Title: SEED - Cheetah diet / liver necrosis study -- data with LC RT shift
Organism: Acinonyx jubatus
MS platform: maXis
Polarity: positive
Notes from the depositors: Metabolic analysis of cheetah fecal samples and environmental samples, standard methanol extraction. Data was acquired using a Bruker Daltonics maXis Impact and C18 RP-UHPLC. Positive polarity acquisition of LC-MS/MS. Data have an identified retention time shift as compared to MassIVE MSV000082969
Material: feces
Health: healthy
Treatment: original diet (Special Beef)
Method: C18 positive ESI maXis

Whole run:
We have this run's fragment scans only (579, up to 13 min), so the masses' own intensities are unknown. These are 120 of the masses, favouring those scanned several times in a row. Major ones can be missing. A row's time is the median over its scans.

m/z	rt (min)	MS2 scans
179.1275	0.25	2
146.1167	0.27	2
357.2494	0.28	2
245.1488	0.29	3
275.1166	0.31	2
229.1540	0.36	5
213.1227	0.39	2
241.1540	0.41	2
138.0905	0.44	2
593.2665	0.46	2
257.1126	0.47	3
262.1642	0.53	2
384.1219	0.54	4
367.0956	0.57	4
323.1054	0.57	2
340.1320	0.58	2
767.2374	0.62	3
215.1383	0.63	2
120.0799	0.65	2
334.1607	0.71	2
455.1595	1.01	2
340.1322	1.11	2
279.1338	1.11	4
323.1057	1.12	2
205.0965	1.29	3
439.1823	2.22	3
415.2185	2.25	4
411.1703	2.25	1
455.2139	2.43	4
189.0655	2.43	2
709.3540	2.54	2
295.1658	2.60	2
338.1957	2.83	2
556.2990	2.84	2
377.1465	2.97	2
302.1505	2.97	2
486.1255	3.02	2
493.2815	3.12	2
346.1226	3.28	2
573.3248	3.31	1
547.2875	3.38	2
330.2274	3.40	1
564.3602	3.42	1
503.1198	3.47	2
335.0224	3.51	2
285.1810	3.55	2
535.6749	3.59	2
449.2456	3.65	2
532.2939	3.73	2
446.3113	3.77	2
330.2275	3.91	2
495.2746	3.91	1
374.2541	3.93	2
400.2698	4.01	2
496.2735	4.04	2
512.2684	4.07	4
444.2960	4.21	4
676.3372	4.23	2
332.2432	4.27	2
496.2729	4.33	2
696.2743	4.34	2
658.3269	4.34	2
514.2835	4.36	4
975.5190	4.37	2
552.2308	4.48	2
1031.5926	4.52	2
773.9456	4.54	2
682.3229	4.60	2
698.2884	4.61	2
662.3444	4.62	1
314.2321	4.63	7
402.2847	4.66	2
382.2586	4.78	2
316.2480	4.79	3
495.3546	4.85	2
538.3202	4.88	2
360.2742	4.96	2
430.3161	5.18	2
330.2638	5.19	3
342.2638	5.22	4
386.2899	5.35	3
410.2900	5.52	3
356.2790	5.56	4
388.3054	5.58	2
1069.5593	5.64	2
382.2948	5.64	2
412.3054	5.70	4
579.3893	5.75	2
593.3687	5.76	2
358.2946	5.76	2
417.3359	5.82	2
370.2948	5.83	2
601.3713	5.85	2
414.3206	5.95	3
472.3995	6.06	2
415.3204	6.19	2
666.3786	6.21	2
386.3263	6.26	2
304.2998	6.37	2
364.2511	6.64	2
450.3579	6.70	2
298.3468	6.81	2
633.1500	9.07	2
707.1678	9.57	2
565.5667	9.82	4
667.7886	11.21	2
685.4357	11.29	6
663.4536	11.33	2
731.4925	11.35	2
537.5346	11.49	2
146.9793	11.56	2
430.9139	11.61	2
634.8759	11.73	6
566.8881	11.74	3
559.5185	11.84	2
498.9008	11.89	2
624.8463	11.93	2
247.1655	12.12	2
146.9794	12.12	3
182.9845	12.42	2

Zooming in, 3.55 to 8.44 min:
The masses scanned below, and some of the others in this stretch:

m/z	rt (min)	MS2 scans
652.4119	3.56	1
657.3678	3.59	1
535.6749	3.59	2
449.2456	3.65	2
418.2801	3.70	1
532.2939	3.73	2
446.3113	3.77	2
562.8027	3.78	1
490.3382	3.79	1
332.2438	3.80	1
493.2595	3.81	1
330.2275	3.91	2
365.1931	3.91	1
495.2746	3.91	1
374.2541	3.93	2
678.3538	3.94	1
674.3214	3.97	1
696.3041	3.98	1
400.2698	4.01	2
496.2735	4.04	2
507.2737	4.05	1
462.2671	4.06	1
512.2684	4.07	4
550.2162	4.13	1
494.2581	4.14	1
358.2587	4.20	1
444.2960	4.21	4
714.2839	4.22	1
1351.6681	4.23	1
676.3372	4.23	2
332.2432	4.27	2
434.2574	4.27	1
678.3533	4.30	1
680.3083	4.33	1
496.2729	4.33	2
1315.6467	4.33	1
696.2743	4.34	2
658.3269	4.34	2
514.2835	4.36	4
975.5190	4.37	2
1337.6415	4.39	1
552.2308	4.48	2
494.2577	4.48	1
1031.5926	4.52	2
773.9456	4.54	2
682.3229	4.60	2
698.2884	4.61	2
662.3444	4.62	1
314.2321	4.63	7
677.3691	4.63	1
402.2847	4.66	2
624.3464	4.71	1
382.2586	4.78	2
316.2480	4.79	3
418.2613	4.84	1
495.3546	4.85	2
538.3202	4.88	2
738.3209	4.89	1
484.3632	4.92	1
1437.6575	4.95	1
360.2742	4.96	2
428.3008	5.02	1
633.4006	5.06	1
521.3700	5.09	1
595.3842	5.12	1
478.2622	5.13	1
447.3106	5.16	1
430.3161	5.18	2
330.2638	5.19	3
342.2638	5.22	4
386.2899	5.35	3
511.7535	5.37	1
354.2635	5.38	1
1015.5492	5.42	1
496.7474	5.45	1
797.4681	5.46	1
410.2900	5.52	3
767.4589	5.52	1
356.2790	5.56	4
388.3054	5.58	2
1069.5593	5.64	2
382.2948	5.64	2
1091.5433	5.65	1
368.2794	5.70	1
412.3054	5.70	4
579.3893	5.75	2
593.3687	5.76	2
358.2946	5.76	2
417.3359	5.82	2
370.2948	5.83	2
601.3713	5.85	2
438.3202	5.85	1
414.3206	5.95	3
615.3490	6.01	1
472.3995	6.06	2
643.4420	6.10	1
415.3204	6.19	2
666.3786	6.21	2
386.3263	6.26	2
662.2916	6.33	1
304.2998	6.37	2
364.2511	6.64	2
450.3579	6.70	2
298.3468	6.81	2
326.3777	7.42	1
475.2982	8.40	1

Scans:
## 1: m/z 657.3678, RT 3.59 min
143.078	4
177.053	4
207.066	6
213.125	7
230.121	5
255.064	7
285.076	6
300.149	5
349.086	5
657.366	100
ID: [M+Na]+ of C28H58O15, probably HO-PEG14-OH, OCCOCCOCCOCCOCCOCCOCCOCCOCCOCCOCCOCCOCCOCCO. Class: Organooxygen compounds. This ion alone may not settle the call.
Peaks:
- 207.066 C11H11O4+
- 255.064 C15H11O4+
- 285.076 C16H13O5+
- 300.149 C22H20O+•
- 657.366 C28H58NaO15+ (precursor)

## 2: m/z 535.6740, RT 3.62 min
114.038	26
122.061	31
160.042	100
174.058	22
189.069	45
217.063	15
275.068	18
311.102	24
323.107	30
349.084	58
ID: No confident formula. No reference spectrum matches.

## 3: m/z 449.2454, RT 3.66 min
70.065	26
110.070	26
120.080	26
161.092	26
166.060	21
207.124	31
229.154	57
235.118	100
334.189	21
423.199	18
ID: Probably not a sample metabolite as such: magnesium adduct ion, MgC17H37N4O8+.

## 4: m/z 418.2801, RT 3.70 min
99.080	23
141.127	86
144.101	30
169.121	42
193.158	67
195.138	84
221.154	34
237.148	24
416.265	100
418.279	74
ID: Best ion formula, uncertain: C21H40NO7+. Class: Fatty Acyls.
Peaks:
- 99.080 C6H11O+
- 141.127 C9H17O+
- 144.101 C7H14NO2+
- 169.121 C10H17O2+
- 193.158 C13H21O+
- 195.138 C12H19O2+
- 221.154 C14H21O2+
- 418.279 C21H40NO7+ (precursor)

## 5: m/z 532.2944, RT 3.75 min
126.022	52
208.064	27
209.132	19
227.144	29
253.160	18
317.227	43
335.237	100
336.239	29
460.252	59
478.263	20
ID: Ion C26H46NO8S+, likely [M+H]+ of C26H45NO8S; structure open. Class: Steroids and steroid derivatives.
Peaks:
- 126.022 C2H8NO3S+
- 209.132 C16H17+
- 317.227 C24H29+
- 335.237 C24H31O+
- 460.252 C26H38NO4S+
- 478.263 C26H40NO5S+ (3 H2O lost)
Possible structures for C26H45NO8S [M+H]+ (probability):
- 4% CC(CCC(=O)NCCS(=O)(=O)O)C1CCC2(O)C3C(O)CC4CC(O)CC(O)C4(C)C3CCC12C
- 3% CC(CCC(=O)NCCS(=O)(=O)O)C1CCC2C3C(O)C(O)C4CC(O)CCC4(C)C3CC(O)C12C (in silico)
- 3% CC(CCC(=O)NCCS(=O)(=O)O)C1CCC2C3C(O)CC4CC(O)CC(O)C4(C)C3CC(O)C12C (in silico)
- 90% something else

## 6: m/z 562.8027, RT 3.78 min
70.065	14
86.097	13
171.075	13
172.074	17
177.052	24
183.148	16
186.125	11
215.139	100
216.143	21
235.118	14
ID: Low-mass fragments fit 171.075 C7H11N2O3+, 70.065 C4H8N+. No confident formula. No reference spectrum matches.

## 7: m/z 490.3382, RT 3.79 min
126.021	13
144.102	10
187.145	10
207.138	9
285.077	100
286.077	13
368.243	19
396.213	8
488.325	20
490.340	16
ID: Low-mass fragments fit 144.102 C7H14NO2+. No confident formula. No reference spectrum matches.

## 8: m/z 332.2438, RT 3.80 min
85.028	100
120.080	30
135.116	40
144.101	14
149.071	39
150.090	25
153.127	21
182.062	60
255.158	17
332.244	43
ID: acylcarnitine; CAR 10:0;O; C17H33NO5; [M+H]+.
Peaks:
- 85.028 C4H5O2+
- 120.080 C8H10N+
- 135.116 C10H15+
- 144.101 C7H14NO2+ (C10H20O3 lost)
- 150.090 C9H12NO+
- 153.127 C10H17O+ (C7H17NO4 lost)
- 255.158 C14H23O4+
- 332.244 C17H34NO5+ (precursor)

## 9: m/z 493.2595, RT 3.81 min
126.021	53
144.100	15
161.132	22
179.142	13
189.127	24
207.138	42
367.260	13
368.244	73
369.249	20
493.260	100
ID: Low-mass fragments fit 161.132 C12H17+. No confident formula. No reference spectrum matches.

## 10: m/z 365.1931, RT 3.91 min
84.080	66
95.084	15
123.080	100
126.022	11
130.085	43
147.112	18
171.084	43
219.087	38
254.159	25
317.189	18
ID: Ion C16H33N2O3S2+, likely [M+H]+ of C16H32N2O3S2; structure open. Class: Carboxylic acids and derivatives.
Peaks:
- 84.080 C5H10N+
- 95.084 C7H11+
- 123.080 C8H11O+
- 126.022 C2H8NO3S+
- 130.085 C6H12NO2+
- 147.112 C6H15N2O2+
- 219.087 C10H19OS2+ (C6H14N2O2 lost)
- 317.189 C15H29N2O3S+ (CH4S lost)
Possible structures for C16H32N2O3S2 [M+H]+ (probability):
- 18% CSCCC(CCCCC(=O)NCCCCC(N)C(=O)O)SC (in silico)
- 82% something else

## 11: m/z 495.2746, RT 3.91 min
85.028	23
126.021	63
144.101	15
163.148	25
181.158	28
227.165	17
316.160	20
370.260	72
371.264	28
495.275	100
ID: Low-mass fragments fit 163.148 C12H19+, 144.101 C7H14NO2+, 85.028 C4H5O2+. No confident formula. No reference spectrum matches.

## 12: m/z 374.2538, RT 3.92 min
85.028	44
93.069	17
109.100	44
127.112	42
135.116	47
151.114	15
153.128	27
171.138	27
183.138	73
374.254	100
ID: [M+H]+ of CAR 12:1;O2, C19H35NO6 (rule-based lipid annotation).
Peaks:
- 85.028 C4H5O2+
- 93.069 C7H9+
- 109.100 C8H13+
- 127.112 C8H15O+
- 135.116 C10H15+
- 171.138 C10H19O2+
- 374.254 C19H36NO6+ (precursor)

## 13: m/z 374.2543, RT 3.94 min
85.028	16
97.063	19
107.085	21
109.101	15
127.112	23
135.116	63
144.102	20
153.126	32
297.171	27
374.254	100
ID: Ion C19H36NO6+, likely [M+H]+ of C19H35NO6; structure open.
Peaks:
- 85.028 C4H5O2+
- 107.085 C8H11+
- 109.101 C8H13+
- 127.112 C8H15O+
- 135.116 C10H15+
- 144.102 C7H14NO2+
- 153.126 C10H17O+
- 374.254 C19H36NO6+ (precursor)
Possible structures for C19H35NO6 [M+H]+ (probability):
- 12% CCCCCC(O)C1CCC(CC(=O)OC(CC(=O)[O-])C[N+](C)(C)C)O1 (in silico)
- 88% something else

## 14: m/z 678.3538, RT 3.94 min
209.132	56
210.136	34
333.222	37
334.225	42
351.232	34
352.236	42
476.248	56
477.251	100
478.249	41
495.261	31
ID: Best ion formula, uncertain: C32H56NO12S+. This scan alone may not settle the call.
Peaks:
- 209.132 C16H17+
- 351.232 C24H31O2+
- 476.248 C22H38NO10+
- 477.251 C23H41O8S+
- 495.261 C23H43O9S+ (C9H13NO3 lost)
Possible structures for C32H55NO12S [M+H]+ (probability):
- 23% CC(CCC(=O)NCCS(=O)(=O)O)C1CCC2C3C(O)CC4CC(OC5OC(CO)C(O)C(O)C5O)CCC4(C)C3CC(O)C12C
- 77% something else

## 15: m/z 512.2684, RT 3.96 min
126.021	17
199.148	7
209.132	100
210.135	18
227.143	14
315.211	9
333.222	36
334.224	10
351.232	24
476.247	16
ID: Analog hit: Taurocholic acid | CC(CCC(=O)NCCS(=O)(=O)O)C1CCC2C3C(O)CC4CC(O)CCC4(C)C3CC(O)C12C | [M+H-H2O]+ | delta +13.9793 | +O -H2. Ion formula C26H42NO7S+. The scaffold is a hypothesis.
Peaks:
- 126.021 C2H8NO3S+
- 199.148 C15H19+
- 209.132 C16H17+
- 227.143 C16H19O+
- 333.222 C24H29O+
- 351.232 C24H31O2+
- 476.247 C26H38NO5S+ (2 H2O lost)

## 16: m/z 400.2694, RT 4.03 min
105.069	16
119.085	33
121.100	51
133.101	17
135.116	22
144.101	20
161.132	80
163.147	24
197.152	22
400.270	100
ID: Ion C21H38NO6+, likely [M+H]+ of C21H37NO6; structure open.
Peaks:
- 105.069 C8H9+
- 119.085 C9H11+
- 121.100 C9H13+
- 133.101 C10H13+
- 135.116 C10H15+
- 144.101 C7H14NO2+
- 161.132 C12H17+
- 163.147 C12H19+
- 197.152 C12H21O2+
- 400.270 C21H38NO6+ (precursor)

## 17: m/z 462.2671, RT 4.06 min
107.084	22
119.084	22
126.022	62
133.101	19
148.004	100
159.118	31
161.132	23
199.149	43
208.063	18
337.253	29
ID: Best ion formula, uncertain: C26H40NO4S+. Possibly formed in the source.

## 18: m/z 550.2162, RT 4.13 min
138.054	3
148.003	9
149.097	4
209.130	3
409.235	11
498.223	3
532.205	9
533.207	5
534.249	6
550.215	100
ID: Precursor loses H2O to 532.205. Formula candidates: C31H37NO4PS+, score 0.17. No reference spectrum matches.

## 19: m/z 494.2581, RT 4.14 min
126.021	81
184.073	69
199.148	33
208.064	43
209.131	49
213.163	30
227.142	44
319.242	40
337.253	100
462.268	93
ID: No confident formula. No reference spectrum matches.

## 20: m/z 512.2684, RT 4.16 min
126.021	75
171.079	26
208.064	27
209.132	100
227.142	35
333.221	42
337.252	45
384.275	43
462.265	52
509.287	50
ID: Composition C26H42NO7S+; not identified further. Class: Steroids and steroid derivatives.
Peaks:
- 126.021 C2H8NO3S+
- 171.079 C12H11O+
- 208.064 C7H14NO4S+
- 209.132 C16H17+
- 227.142 C16H19O+
- 333.221 C24H29O+
- 337.252 C24H33O+
- 384.275 C21H38NO5+ (C5H4O2S lost)

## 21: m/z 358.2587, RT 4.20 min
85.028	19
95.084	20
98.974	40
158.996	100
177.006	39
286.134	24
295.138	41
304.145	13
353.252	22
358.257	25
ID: Best ion formula, uncertain: C19H36NO5+. Some main peaks are unassigned, so the spectrum may be mixed.

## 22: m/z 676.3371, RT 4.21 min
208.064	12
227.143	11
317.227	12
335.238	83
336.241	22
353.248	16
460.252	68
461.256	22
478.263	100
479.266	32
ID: Ion C32H54NO12S+, likely [M+H]+ of C32H53NO12S; structure open. Class: Steroids and steroid derivatives.
Peaks:
- 208.064 C7H14NO4S+
- 227.143 C16H19O+
- 335.238 C21H35OS+
- 353.248 C21H37O2S+
- 460.252 C22H38NO9+

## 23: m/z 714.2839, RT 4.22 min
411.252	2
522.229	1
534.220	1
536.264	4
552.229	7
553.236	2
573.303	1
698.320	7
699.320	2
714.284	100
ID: Precursor loses C6H10O5 to 552.229, C6H12O6 to 534.220. No confident formula. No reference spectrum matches.

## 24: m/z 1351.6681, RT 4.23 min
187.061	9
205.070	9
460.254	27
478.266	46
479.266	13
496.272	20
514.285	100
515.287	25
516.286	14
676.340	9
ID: Appears at about the same time as scan 22, and the two masses fit one molecule, C32H53NO12S, as [M+H]+ there and [2M+H]+ here. So this ion is probably C64H107N2O24S2+.
Peaks:
- 187.061 C9H15S2+

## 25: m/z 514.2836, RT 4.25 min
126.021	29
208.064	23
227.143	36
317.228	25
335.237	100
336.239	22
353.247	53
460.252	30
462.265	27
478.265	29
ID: Composition C26H44NO7S+; not identified further. Class: Steroids and steroid derivatives.
Peaks:
- 126.021 C2H8NO3S+
- 208.064 C7H14NO4S+
- 227.143 C16H19O+
- 317.228 C21H33S+ (C5H11NO7 lost)
- 335.237 C24H31O+
- 353.247 C24H33O2+
- 460.252 C26H38NO4S+ (3 H2O lost)

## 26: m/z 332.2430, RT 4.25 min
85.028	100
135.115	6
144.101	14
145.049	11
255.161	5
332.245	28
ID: CAR 10:0;O, C17H33NO5, [M+H]+; acylcarnitine by its class-specific fragments. Only the carbons, unsaturation and extra oxygens of the chain are known.
Peaks:
- 85.028 C4H5O2+
- 144.101 C7H14NO2+ (C10H20O3 lost)
- 145.049 C6H9O4+ (C11H25NO lost)
- 332.245 C17H34NO5+ (precursor)

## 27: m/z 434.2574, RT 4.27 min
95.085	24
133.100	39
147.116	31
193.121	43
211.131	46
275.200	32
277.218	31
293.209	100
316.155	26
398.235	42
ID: Precursor loses 2 H2O to 398.235. Low-mass fragments fit 147.116 C11H15+, 95.085 C7H11+. No confident formula. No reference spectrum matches.

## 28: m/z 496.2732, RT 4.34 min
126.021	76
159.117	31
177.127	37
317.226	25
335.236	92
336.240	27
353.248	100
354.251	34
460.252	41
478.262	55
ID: Composition C26H42NO6S+; not identified further. Class: Steroids and steroid derivatives.
Peaks:
- 126.021 C2H8NO3S+
- 159.117 C12H15+
- 177.127 C12H17O+
- 317.226 C24H29+
- 335.236 C24H31O+
- 353.248 C24H33O2+
- 460.252 C26H38NO4S+ (2 H2O lost)
- 478.262 C26H40NO5S+ (H2O lost)

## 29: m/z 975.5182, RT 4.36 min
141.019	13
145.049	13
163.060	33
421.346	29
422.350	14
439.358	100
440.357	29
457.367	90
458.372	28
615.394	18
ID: Ion C48H79O20+, likely [M+H]+ of C48H78O20; structure open.

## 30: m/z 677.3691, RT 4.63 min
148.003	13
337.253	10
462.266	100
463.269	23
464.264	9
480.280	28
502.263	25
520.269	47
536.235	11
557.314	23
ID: Ion C32H57N2O11S+, likely [M+NH4]+ of C32H53NO11S; structure open. Class: Steroids and steroid derivatives. This ion alone may not settle the call.
Peaks:
- 337.253 C21H37OS+
- 462.266 C22H40NO9+
- 480.280 C22H42NO10+ (C10H15NOS lost)
- 502.263 C24H40NO10+ (C8H17NOS lost)
- 520.269 C25H44O9S+•
- 557.314 C29H49O8S+ (C3H8N2O3 lost)

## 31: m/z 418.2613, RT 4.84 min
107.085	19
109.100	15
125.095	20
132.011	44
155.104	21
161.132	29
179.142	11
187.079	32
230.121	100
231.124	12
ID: Best ion formula, uncertain: C21H40NO5S+.
Peaks:
- 107.085 C8H11+
- 125.095 C8H13O+
- 132.011 C4H6NO2S+
- 161.132 C12H17+
- 179.142 C12H19O+
- 230.121 C11H20NO2S+ (C10H20O3 lost)

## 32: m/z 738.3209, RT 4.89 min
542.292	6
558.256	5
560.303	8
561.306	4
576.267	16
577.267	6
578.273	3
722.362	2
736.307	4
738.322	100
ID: Precursor loses C6H10O5 to 576.267, C6H12O6 to 558.256. No confident formula. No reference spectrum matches.

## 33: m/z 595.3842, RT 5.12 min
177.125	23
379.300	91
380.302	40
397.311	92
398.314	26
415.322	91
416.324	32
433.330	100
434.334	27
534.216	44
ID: Precursor loses C6H10O5 to 433.330. No confident formula. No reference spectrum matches.

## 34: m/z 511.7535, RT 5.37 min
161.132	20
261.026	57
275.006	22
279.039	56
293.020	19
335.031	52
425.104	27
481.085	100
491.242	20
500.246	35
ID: Low-mass fragments fit 161.132 C12H17+. No confident formula. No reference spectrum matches.

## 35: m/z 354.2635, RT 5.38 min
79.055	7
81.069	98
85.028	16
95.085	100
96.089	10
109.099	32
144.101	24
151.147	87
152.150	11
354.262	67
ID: Composition C20H36NO4+; not identified further. Class: Fatty Acyls.
Peaks:
- 79.055 C6H7+
- 81.069 C6H9+
- 85.028 C4H5O2+
- 95.085 C7H11+
- 144.101 C7H14NO2+
- 151.147 C11H19+
- 354.262 C20H36NO4+ (precursor)

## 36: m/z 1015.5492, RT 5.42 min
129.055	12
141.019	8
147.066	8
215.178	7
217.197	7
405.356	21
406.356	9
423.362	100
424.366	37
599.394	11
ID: Ion C51H83O20+, likely [M+H]+ of C51H82O20; structure open.
Peaks:
- 129.055 C6H9O3+
- 147.066 C6H11O4+
- 215.178 C16H23+
- 405.356 C23H49O5+
- 423.362 C30H47O+
- 599.394 C36H55O7+

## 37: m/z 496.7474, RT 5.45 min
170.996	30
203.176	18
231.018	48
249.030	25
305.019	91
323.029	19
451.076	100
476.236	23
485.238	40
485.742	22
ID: No confident formula. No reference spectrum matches.

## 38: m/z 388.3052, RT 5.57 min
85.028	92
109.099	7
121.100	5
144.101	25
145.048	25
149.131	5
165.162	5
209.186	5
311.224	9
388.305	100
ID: CAR 14:0;O, C21H41NO5, [M+H]+; acylcarnitine by its class-specific fragments. The places of the oxygens and of any double bond are not determined.
Peaks:
- 85.028 C4H5O2+
- 121.100 C9H13+
- 144.101 C7H14NO2+
- 145.048 C6H9O4+
- 149.131 C11H17+
- 165.162 C12H21+
- 388.305 C21H42NO5+ (precursor)

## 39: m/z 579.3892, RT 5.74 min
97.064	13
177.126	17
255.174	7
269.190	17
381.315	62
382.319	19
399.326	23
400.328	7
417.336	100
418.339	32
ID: Ion C33H55O8+, likely [M+H]+ of C33H54O8; structure open. Class: Steroids and steroid derivatives.
Peaks:
- 97.064 C6H9O+
- 177.126 C12H17O+
- 255.174 C18H23O+
- 269.190 C19H25O+
- 381.315 C27H41O+ (C6H14O7 lost)
- 399.326 C27H43O2+ (C6H12O6 lost)
- 417.336 C27H45O3+ (C6H10O5 lost)

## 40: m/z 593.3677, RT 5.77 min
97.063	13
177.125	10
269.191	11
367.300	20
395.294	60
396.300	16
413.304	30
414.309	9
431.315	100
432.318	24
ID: Ion C33H53O9+, likely [M+H]+ of C33H52O9; structure open. Class: Steroids and steroid derivatives.
Peaks:
- 367.300 C26H39O+
- 395.294 C27H39O2+ (C6H14O7 lost)
- 413.304 C27H41O3+ (C6H12O6 lost)
- 431.315 C27H43O4+ (C6H10O5 lost)

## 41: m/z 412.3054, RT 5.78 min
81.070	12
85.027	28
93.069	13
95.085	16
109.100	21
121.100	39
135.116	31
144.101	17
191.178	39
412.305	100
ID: Level 3: CAR 16:2;O | C23H41NO5 | [M+H]+. The places of the oxygens and of any double bond are not determined.
Peaks:
- 81.070 C6H9+
- 85.027 C4H5O2+
- 93.069 C7H9+
- 95.085 C7H11+
- 121.100 C9H13+
- 135.116 C10H15+
- 144.101 C7H14NO2+
- 191.178 C14H23+
- 412.305 C23H42NO5+ (precursor)

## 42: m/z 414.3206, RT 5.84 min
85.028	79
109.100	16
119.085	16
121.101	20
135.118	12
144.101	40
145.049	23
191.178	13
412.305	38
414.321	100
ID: Lipid: CAR 16:1;O (C23H43NO5, [M+H]+). Only the carbons, unsaturation and extra oxygens of the chain are known.
Peaks:
- 85.028 C4H5O2+
- 109.100 C8H13+
- 119.085 C9H11+
- 121.101 C9H13+
- 144.101 C7H14NO2+
- 145.049 C6H9O4+
- 414.321 C23H44NO5+ (precursor)

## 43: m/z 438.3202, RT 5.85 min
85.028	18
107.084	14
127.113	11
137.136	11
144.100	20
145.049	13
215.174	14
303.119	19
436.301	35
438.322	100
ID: Lipid: CAR 18:3;O (C25H43NO5, [M+H]+). The places of the oxygens and of any double bond are not determined.
Peaks:
- 85.028 C4H5O2+
- 107.084 C8H11+
- 145.049 C6H9O4+
- 438.322 C25H44NO5+ (precursor)

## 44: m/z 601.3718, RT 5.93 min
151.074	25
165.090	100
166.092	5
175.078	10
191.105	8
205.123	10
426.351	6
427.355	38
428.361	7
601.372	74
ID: Ion C33H54NaO8+, likely [M+Na]+ of C33H54O8; structure open. Class: Steroids and steroid derivatives. This ion alone may not settle the call.
Peaks:
- 151.074 C9H11O2+
- 165.090 C10H13O2+
- 601.372 C33H54NaO8+ (precursor)

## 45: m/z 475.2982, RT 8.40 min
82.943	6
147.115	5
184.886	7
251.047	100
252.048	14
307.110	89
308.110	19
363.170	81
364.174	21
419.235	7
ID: Ion C28H44O4P+, likely [M+H]+ of C28H43O4P; structure open. Class: Organic phosphoric acids and derivatives.
Peaks:
- 251.047 C12H12O4P+
- 307.110 C16H20O4P+ (C12H24 lost)
- 363.170 C20H28O4P+ (C8H16 lost)
- 419.235 C24H36O4P+ (C4H8 lost)

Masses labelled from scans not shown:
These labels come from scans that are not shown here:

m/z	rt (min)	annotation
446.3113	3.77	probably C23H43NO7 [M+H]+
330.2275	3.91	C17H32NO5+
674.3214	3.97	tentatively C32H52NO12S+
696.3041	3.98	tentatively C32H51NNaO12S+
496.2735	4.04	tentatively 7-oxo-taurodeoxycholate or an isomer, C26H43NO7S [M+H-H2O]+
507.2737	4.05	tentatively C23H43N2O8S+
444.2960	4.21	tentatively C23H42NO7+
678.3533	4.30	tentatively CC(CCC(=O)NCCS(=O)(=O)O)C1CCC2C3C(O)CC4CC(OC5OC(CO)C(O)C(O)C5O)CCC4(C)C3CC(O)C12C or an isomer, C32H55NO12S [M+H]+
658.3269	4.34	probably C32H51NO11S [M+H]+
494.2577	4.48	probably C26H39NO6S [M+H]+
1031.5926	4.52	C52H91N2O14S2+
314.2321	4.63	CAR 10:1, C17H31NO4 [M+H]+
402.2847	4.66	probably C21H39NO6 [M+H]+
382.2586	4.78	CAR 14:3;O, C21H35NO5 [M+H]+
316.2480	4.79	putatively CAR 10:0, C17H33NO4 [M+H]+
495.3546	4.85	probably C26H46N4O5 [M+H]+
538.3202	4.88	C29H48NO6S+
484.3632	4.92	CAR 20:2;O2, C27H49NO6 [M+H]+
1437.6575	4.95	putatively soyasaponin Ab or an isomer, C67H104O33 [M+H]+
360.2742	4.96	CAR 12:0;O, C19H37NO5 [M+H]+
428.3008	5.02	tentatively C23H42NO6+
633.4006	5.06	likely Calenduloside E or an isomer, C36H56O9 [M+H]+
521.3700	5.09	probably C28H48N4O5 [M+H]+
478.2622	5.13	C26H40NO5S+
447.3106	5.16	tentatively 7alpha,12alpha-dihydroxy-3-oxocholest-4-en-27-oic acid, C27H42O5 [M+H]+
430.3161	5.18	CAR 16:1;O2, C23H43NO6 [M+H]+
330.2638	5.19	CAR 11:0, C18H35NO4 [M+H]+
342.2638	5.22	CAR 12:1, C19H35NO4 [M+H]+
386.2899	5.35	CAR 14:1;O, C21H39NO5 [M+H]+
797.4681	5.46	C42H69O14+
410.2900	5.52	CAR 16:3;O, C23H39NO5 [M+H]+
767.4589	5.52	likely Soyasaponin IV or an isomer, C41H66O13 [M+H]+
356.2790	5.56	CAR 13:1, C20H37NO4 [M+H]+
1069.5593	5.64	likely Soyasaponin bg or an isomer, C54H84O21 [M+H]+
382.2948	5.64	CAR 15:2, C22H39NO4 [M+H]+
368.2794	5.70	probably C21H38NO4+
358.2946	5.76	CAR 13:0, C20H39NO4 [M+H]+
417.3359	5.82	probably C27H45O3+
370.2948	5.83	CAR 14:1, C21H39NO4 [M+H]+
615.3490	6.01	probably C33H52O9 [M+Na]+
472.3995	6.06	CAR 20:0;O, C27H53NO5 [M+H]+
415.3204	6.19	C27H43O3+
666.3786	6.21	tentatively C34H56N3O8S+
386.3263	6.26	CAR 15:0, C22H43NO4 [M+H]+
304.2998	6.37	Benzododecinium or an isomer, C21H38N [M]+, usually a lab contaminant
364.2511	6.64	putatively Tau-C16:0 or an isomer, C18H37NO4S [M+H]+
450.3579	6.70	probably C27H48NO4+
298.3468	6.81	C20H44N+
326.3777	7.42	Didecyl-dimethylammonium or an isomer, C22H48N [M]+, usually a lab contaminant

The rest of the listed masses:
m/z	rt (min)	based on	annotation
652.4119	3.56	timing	probably [M+NH4]+ of the molecule that gives 657.3678 (likely HO-PEG14-OH), usually a lab contaminant
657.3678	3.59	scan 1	likely HO-PEG14-OH, C28H58O15 [M+Na]+, usually a lab contaminant
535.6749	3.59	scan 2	not assigned
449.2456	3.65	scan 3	probably a magnesium adduct ion
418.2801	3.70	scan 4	tentatively C21H40NO7+
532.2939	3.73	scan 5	probably C26H45NO8S [M+H]+
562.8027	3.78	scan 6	not assigned
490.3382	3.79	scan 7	not assigned
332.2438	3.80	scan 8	CAR 10:0;O, C17H33NO5 [M+H]+
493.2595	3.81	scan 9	not assigned
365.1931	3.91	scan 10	probably C16H32N2O3S2 [M+H]+
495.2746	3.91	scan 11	not assigned
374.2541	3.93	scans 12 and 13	CAR 12:1;O2, C19H35NO6 [M+H]+
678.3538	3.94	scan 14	tentatively C32H56NO12S+
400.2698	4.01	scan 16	probably C21H37NO6 [M+H]+
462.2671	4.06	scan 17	tentatively C26H40NO4S+
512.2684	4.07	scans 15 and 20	C26H42NO7S+
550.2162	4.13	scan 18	not assigned
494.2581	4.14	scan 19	not assigned
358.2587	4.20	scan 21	tentatively C19H36NO5+ (the spectrum may be mixed)
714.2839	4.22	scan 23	not assigned
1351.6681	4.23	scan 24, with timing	probably [2M+H]+ of the molecule that gives 676.3372 (C32H53NO12S)
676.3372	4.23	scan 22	probably C32H53NO12S [M+H]+
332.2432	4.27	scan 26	CAR 10:0;O, C17H33NO5 [M+H]+
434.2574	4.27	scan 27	not assigned
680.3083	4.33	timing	probably [M+Na]+ of the molecule that gives 658.3269 (C32H51NO11S)
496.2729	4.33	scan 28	C26H42NO6S+
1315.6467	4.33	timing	probably [2M+H]+ of the molecule that gives 658.3269 (C32H51NO11S)
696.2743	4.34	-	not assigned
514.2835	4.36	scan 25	C26H44NO7S+
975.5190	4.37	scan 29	probably C48H78O20 [M+H]+
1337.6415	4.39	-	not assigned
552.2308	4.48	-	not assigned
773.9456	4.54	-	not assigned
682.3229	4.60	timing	probably [M+Na]+ of the molecule that gives 677.3691 (C32H53NO11S)
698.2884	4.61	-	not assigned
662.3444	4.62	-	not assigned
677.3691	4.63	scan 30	probably C32H53NO11S [M+NH4]+
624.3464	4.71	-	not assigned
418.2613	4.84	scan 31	tentatively C21H40NO5S+
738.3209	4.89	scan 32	not assigned
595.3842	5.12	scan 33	not assigned
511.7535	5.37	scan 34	not assigned
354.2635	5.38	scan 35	C20H36NO4+
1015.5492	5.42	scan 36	probably C51H82O20 [M+H]+
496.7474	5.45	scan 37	not assigned
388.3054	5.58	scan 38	CAR 14:0;O, C21H41NO5 [M+H]+
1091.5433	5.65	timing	probably [M+Na]+ of the molecule that gives 1069.5593 (likely Soyasaponin bg or an isomer)
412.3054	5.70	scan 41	CAR 16:2;O, C23H41NO5 [M+H]+
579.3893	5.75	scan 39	probably C33H54O8 [M+H]+
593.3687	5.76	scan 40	probably C33H52O9 [M+H]+
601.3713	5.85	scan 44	probably C33H54O8 [M+Na]+
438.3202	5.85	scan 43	CAR 18:3;O, C25H43NO5 [M+H]+
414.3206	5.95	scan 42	CAR 16:1;O, C23H43NO5 [M+H]+
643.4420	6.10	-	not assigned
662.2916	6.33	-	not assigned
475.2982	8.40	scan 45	probably C28H43O4P [M+H]+

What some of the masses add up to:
- At 3.59 min, 2 masses probably come from one molecule, likely HO-PEG14-OH (C28H58O15), usually a lab contaminant: 657.3678 [M+Na]+ and 652.4119 [M+NH4]+.
- At 4.23 min, 2 masses probably come from one molecule, C32H53NO12S: 676.3372 [M+H]+ and 1351.6681 [2M+H]+.
- At 4.34 min, 3 masses probably come from one molecule, C32H51NO11S: 658.3269 [M+H]+, 680.3083 [M+Na]+ and 1315.6467 [2M+H]+.
- At 4.63 min, 2 masses probably come from one molecule, C32H53NO11S: 677.3691 [M+NH4]+ and 682.3229 [M+Na]+.
- At 5.64 min, 2 masses probably come from one molecule, likely Soyasaponin bg or an isomer (C54H84O21): 1069.5593 [M+H]+ and 1091.5433 [M+Na]+.